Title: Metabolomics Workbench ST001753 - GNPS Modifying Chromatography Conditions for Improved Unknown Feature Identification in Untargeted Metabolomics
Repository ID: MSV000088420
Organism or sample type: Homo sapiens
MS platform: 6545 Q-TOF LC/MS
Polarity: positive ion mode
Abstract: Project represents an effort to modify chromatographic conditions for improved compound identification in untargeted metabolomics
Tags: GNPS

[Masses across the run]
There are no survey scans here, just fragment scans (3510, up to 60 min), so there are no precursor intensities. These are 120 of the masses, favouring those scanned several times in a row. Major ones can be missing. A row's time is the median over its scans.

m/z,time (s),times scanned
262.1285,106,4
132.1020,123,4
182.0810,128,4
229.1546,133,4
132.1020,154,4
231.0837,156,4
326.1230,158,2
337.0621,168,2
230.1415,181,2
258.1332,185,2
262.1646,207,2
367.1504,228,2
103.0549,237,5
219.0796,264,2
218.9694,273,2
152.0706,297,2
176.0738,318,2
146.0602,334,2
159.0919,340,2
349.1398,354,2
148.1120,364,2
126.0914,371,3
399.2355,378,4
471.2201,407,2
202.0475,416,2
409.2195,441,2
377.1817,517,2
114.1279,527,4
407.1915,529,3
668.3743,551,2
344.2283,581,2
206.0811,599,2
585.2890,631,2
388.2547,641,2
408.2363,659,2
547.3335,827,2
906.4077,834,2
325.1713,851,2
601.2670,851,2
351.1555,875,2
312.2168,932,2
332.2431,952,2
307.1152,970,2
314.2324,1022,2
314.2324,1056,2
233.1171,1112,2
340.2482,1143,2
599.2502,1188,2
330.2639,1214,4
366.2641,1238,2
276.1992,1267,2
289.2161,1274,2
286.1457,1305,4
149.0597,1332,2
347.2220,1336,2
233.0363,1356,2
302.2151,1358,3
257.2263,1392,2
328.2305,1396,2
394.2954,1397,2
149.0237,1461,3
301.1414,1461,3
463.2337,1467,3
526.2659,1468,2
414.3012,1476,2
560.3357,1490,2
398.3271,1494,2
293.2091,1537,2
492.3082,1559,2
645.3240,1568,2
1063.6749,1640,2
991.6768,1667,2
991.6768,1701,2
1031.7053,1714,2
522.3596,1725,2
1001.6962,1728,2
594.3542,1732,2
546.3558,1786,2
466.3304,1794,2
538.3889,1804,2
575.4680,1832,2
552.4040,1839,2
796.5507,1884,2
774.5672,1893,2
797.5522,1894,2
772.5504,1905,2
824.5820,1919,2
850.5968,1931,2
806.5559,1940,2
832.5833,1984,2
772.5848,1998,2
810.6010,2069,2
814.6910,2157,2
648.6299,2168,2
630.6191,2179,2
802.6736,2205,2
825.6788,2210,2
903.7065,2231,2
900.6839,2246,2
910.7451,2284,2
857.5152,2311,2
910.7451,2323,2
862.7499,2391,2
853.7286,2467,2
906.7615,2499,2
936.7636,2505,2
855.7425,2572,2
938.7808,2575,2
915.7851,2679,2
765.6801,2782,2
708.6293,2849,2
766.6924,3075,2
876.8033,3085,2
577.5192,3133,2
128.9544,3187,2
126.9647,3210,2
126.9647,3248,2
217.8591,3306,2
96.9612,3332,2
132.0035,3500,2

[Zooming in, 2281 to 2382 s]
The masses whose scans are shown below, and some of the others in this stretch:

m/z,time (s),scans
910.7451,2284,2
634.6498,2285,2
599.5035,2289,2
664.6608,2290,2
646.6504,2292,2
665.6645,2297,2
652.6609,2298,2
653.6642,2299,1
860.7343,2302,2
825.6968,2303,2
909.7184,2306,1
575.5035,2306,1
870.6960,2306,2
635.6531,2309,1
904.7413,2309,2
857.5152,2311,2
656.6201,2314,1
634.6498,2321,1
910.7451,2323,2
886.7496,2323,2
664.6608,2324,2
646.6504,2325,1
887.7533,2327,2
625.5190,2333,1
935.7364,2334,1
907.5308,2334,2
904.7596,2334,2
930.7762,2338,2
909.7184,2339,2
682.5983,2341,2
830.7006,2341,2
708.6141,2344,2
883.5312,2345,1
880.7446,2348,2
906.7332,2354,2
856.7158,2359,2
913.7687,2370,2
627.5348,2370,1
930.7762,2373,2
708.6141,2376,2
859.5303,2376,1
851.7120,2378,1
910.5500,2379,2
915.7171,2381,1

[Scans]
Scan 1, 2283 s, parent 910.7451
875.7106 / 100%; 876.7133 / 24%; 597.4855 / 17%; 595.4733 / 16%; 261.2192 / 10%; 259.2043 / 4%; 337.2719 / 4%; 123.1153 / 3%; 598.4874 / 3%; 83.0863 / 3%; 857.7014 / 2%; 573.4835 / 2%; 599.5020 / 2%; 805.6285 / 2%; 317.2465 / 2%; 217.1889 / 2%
Best ion formula, uncertain: C57H100NO7+.
Assigned peaks: 875.7106 C57H95O6+ loss of H2O + NH3; 597.4855 C39H65O4+; 595.4733 C39H63O4+; 261.2192 C18H29O+

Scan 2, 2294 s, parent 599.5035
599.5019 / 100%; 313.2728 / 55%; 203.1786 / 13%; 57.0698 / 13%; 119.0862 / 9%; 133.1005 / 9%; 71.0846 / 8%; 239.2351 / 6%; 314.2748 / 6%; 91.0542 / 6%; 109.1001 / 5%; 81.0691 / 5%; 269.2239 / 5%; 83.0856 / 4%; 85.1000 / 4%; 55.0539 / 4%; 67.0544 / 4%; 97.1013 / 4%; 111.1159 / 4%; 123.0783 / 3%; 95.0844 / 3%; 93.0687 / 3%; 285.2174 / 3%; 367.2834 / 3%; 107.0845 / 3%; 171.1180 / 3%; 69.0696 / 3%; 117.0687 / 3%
Best ion formula, uncertain: C39H67O4+.
Assigned peaks: 599.5019 precursor; 367.2834 C22H39O4+; 313.2728 C19H37O3+; 239.2351 C16H31O+; 203.1786 C15H23+; 133.1005 C10H13+; 119.0862 C9H11+; 117.0687 C9H9+; 111.1159 C8H15+; 109.1001 C8H13+; 107.0845 C8H11+; 97.1013 C7H13+; 95.0844 C7H11+; 93.0687 C7H9+; 91.0542 C7H7+; 83.0856 C6H11+; 81.0691 C6H9+; 71.0846 C5H11+; 69.0696 C5H9+; 67.0544 C5H7+; 57.0698 C4H9+; 55.0539 C4H7+

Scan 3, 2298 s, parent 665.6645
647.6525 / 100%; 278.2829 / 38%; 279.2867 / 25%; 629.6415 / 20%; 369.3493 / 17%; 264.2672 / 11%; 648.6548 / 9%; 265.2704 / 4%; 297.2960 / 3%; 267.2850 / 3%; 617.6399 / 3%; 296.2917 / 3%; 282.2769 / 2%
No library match. Candidate ion formulas, none certain: C41H85N4O2+, score 0.13. Precursor loses H2O to 647.6525, 2 H2O to 629.6415.

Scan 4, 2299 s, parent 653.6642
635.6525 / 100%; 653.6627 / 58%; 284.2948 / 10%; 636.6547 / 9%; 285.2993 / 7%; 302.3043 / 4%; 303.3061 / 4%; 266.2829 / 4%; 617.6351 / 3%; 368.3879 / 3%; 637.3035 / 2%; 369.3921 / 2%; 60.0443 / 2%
Likely the lipid Cer 42:0;O2 (C42H85NO3, [M+H]+). What was isolated is the M+1 isotope of that ion.

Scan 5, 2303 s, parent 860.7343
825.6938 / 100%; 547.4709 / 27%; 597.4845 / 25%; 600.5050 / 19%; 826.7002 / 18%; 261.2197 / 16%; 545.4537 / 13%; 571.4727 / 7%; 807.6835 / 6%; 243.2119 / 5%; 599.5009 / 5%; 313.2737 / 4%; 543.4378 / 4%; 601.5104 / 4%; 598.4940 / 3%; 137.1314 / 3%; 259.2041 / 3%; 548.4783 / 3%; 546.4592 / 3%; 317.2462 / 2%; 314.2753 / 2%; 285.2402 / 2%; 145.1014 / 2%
Best ion formula, uncertain: C53H98NO7+.
Assigned peaks: 826.7002 C53H94O6+•; 825.6938 C53H93O6+ loss of H2O + NH3; 807.6835 C53H91O5+ loss of 2 H2O + NH3; 599.5009 C39H67O4+; 571.4727 C37H63O4+; 547.4709 C35H63O4+; 545.4537 C35H61O4+; 543.4378 C35H59O4+; 313.2737 C19H37O3+; 261.2197 C18H29O+

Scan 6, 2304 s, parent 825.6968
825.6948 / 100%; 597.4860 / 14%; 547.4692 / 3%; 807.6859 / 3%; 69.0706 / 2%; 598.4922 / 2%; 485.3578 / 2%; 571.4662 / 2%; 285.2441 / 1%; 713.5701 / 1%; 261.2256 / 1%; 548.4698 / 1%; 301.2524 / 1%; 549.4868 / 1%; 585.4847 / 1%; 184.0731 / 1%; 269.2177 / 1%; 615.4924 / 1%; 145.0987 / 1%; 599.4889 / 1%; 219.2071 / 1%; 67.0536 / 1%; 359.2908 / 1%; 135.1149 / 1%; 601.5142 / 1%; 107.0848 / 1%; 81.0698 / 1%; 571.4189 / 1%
Ion C53H93O6+, likely [M+H]+ of C53H92O6; structure open. Class: Glycerolipids.
Assigned peaks: 825.6948 precursor; 807.6859 C53H91O5+ loss of H2O; 713.5701 C45H77O6+; 601.5142 C39H69O4+; 597.4860 C39H65O4+; 585.4847 C38H65O4+; 549.4868 C35H65O4+; 547.4692 C35H63O4+; 301.2524 C21H33O+; 107.0848 C8H11+; 81.0698 C6H9+; 69.0706 C5H9+; 67.0536 C5H7+

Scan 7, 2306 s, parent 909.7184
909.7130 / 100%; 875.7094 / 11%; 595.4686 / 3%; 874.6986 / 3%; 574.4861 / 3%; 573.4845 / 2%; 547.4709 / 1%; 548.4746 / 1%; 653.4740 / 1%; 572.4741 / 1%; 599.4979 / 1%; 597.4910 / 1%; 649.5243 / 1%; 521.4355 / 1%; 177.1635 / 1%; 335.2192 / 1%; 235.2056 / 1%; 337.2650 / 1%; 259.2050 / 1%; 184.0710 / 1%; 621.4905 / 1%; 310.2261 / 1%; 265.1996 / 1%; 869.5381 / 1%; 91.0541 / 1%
Best ion formula, uncertain: C55H98NaO8+.

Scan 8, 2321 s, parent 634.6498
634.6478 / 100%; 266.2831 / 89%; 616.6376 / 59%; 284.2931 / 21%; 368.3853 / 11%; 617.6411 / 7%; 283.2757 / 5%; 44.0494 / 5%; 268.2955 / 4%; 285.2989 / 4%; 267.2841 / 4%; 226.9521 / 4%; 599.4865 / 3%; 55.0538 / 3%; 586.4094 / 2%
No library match. Candidate ion formulas, none certain: C42H84NO2+, score 0.95. If C42H84NO2+: peaks explained: 616.6376 C42H82NO+, 284.2931 C18H38NO+, 266.2831 C18H36N+, 44.0494 C2H6N+. Precursor loses H2O to 616.6376.

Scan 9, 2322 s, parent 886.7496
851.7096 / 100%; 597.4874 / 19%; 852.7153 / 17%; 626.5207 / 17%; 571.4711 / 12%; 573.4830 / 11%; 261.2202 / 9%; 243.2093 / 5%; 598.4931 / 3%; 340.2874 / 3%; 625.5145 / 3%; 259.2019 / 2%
Best ion formula, uncertain: C55H100NO7+.
Assigned peaks: 851.7096 C55H95O6+ loss of H2O + NH3; 597.4874 C39H65O4+; 573.4830 C37H65O4+; 571.4711 C37H63O4+; 261.2202 C18H29O+; 243.2093 C18H27+

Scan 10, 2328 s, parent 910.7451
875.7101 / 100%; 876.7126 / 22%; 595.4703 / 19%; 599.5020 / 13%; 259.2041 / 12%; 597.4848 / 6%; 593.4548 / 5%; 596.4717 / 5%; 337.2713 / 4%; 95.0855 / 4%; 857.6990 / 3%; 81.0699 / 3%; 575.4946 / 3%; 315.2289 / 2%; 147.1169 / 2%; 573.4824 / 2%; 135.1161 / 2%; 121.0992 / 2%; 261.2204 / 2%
Best ion formula, uncertain: C57H100NO7+.
Assigned peaks: 875.7101 C57H95O6+ loss of H2O + NH3; 599.5020 C39H67O4+; 597.4848 C39H65O4+; 595.4703 C39H63O4+; 593.4548 C39H61O4+; 259.2041 C18H27O+

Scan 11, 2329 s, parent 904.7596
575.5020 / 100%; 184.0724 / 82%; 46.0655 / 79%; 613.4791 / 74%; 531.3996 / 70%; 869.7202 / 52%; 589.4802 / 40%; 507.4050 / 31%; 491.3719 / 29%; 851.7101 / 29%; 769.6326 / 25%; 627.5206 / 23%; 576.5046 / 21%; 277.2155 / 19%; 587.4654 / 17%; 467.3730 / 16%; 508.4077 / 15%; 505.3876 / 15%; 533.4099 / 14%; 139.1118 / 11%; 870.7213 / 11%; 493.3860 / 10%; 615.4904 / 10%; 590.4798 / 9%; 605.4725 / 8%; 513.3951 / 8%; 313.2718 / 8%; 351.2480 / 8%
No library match. Formula: undetermined. Precursor loses H2O + NH3 to 869.7202. Fragments with one fitting formula: 139.1118 C9H15O+, 46.0655 C2H8N+.

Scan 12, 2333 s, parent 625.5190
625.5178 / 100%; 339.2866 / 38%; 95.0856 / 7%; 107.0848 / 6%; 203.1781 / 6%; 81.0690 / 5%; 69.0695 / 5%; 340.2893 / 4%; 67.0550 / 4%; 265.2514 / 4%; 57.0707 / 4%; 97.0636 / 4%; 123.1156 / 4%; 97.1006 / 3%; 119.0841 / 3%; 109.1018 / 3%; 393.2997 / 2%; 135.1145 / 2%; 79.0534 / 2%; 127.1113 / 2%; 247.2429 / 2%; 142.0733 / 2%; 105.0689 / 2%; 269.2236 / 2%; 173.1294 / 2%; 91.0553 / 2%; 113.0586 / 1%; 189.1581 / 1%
Ion C41H69O4+, likely [M+H-H2O]+ of C41H70O5; structure open. Class: Glycerolipids.
Assigned peaks: 625.5178 precursor; 393.2997 C24H41O4+; 339.2866 C21H39O3+; 265.2514 C18H33O+; 247.2429 C18H31+; 203.1781 C15H23+; 127.1113 C8H15O+; 123.1156 C9H15+; 109.1018 C8H13+; 107.0848 C8H11+; 105.0689 C8H9+; 97.1006 C7H13+; 97.0636 C6H9O+; 95.0856 C7H11+; 81.0690 C6H9+; 79.0534 C6H7+; 69.0695 C5H9+; 67.0550 C5H7+; 57.0707 C4H9+

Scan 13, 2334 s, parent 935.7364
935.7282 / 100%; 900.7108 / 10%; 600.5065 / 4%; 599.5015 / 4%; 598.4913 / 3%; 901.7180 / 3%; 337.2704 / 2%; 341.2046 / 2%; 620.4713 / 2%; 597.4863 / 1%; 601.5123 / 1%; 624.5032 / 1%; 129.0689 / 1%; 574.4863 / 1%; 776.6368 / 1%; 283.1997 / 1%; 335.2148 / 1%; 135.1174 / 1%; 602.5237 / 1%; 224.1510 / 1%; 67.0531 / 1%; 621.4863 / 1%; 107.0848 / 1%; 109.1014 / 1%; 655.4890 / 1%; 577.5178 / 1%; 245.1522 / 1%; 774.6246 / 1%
Best ion formula, uncertain: C57H100NaO8+.
Assigned peaks: 935.7282 precursor; 337.2704 C19H38NaO3+; 135.1174 C10H15+; 129.0689 C10H9+; 109.1014 C8H13+; 107.0848 C8H11+; 67.0531 C5H7+

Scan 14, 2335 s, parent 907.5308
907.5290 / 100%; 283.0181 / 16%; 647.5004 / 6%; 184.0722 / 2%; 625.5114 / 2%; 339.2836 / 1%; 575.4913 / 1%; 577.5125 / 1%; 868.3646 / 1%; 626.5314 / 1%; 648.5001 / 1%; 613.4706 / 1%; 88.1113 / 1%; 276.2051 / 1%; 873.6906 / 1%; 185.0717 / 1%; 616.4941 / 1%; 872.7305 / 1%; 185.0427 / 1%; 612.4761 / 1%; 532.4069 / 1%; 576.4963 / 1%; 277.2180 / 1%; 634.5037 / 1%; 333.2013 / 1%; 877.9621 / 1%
Best ion formula, uncertain: C47H81NaO13P+.
Assigned peaks: 907.5290 precursor; 283.0181 C6H13NaO9P+; 185.0427 C6H10NaO5+

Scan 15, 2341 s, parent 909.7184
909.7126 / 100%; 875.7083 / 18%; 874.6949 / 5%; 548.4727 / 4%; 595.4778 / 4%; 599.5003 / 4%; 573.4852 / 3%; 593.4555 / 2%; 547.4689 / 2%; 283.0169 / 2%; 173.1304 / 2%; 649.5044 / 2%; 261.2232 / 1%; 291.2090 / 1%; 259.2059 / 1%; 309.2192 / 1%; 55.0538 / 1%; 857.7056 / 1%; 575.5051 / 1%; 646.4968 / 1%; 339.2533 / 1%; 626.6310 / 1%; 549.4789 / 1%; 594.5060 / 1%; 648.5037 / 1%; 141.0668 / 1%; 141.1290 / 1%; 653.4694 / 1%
Best ion formula, uncertain: C55H98NaO8+. This ion alone may not settle the call.

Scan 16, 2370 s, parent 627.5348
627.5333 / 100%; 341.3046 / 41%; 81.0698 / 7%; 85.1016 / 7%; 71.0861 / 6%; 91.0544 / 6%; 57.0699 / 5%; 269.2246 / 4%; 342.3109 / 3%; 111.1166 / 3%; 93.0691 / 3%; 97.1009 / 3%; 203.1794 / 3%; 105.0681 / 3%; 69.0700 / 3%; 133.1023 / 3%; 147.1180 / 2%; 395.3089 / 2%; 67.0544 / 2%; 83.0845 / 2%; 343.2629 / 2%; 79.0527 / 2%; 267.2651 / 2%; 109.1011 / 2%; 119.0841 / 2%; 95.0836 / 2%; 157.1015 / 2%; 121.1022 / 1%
Ion C41H71O4+, likely [M+H-H2O]+ of C41H72O5; structure open.
Assigned peaks: 627.5333 precursor; 343.2629 C23H35O2+; 341.3046 C21H41O3+; 269.2246 C20H29+; 203.1794 C15H23+; 111.1166 C8H15+; 109.1011 C8H13+; 97.1009 C7H13+; 93.0691 C7H9+; 91.0544 C7H7+; 85.1016 C6H13+; 83.0845 C6H11+; 81.0698 C6H9+; 71.0861 C5H11+; 69.0700 C5H9+; 67.0544 C5H7+; 57.0699 C4H9+

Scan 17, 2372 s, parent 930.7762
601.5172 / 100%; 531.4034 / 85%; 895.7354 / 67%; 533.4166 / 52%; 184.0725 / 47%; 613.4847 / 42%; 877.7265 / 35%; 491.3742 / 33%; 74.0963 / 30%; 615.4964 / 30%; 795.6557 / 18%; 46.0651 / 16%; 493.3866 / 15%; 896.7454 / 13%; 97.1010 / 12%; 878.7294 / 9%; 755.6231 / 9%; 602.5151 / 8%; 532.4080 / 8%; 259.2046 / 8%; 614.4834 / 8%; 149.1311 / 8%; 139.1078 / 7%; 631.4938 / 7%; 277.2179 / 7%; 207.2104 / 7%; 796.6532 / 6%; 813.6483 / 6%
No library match. Formula: undetermined. Precursor loses H2O + NH3 to 895.7354. Fragments with one fitting formula: 97.1010 C7H13+, 74.0963 C4H12N+, 46.0651 C2H8N+.

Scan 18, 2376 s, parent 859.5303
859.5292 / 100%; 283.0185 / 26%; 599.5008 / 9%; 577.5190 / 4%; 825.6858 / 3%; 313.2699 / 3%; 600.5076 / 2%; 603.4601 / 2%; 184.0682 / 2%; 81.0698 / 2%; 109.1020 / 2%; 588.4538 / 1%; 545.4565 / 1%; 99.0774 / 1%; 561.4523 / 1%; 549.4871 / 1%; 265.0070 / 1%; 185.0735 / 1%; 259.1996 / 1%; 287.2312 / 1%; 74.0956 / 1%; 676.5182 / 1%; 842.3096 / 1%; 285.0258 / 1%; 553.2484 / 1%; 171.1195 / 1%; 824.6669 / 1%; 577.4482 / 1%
Likely the lipid PI 34:1 (C43H81O13P, [M+Na]+).
Assigned peaks: 859.5292 precursor; 561.4523 C35H61O5+; 283.0185 C6H13NaO9P+; 265.0070 C6H11NaO8P+; 81.0698 C6H9+

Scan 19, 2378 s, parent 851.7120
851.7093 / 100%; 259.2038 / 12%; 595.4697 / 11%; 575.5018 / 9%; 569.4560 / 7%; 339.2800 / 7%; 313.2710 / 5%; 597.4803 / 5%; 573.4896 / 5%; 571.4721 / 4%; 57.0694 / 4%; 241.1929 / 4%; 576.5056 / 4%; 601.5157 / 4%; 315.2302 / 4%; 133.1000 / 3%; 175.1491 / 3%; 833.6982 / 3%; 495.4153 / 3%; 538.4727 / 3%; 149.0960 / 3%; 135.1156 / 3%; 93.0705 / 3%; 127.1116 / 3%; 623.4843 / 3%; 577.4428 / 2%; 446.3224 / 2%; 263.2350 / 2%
Ion C55H95O6+, likely [M+H]+ of C55H94O6; structure open.
Assigned peaks: 851.7093 precursor; 833.6982 C55H93O5+ loss of H2O; 601.5157 C39H69O4+; 595.4697 C39H63O4+; 577.4428 C35H61O6+; 575.5018 C37H67O4+; 573.4896 C37H65O4+; 571.4721 C37H63O4+; 569.4560 C37H61O4+; 538.4727 C37H62O2+•; 315.2302 C21H31O2+; 263.2350 C18H31O+; 259.2038 C18H27O+; 149.0960 C10H13O+; 135.1156 C10H15+; 133.1000 C10H13+; 127.1116 C8H15O+; 93.0705 C7H9+; 57.0694 C4H9+

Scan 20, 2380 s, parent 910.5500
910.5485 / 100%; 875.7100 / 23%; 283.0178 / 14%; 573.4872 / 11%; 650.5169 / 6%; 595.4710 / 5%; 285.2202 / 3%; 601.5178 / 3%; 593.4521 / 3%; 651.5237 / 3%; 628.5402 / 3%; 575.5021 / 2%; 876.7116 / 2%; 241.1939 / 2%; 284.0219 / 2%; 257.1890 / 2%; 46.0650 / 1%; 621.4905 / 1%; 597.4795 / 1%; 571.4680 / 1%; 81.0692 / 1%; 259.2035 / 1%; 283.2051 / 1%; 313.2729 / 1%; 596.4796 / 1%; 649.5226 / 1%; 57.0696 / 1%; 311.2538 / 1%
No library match. Formula: undetermined. Fragments with one fitting formula: 81.0692 C6H9+, 46.0650 C2H8N+.

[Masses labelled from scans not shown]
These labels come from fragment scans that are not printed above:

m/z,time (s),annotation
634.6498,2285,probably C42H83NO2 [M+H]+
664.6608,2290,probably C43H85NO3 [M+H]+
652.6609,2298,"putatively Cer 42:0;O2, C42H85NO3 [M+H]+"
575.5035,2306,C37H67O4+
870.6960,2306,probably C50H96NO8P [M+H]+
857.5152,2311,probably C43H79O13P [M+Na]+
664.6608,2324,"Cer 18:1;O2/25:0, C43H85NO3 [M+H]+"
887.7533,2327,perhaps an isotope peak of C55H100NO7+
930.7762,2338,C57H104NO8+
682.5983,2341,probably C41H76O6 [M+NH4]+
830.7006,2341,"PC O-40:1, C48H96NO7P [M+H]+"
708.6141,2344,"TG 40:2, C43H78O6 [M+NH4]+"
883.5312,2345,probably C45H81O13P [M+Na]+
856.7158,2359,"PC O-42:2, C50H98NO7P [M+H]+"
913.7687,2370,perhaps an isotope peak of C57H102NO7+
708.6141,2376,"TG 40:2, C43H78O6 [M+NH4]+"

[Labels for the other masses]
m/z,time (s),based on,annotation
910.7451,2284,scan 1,tentatively C57H100NO7+
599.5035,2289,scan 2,tentatively C39H67O4+
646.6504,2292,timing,probably [M+H-H2O]+ of the molecule that gives 664.6608 (C43H85NO3)
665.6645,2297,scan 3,not assigned
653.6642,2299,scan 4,perhaps an isotope peak of C42H86NO3+
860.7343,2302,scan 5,tentatively C53H98NO7+
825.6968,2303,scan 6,probably C53H92O6 [M+H]+
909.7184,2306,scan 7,tentatively C55H98NaO8+
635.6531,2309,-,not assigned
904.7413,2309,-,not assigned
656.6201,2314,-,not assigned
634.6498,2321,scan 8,not assigned
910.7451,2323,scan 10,tentatively C57H100NO7+
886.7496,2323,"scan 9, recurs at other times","tentatively C55H100NO7+ (perhaps background, or a peak's tail)"
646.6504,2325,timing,probably [M+H-H2O]+ of the molecule that gives 664.6608 (Cer 18:1;O2/25:0)
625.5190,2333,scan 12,probably C41H70O5 [M+H-H2O]+
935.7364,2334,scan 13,tentatively C57H100NaO8+
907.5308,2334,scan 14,tentatively C47H81NaO13P+
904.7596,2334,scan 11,not assigned
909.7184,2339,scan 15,tentatively C55H98NaO8+
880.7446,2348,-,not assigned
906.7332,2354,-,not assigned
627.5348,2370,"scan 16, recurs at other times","probably C41H72O5 [M+H-H2O]+ (perhaps background, or a peak's tail)"
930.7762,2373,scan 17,not assigned
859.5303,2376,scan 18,"likely PI 34:1, C43H81O13P [M+Na]+"
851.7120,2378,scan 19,probably C55H94O6 [M+H]+
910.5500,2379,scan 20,not assigned
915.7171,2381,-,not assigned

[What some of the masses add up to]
- At 2290 s, 2 masses probably come from one molecule, C43H85NO3: 664.6608 [M+H]+ and 646.6504 [M+H-H2O]+.
- At 2324 s, 2 masses probably come from one molecule, Cer 18:1;O2/25:0 (C43H85NO3): 664.6608 [M+H]+ and 646.6504 [M+H-H2O]+.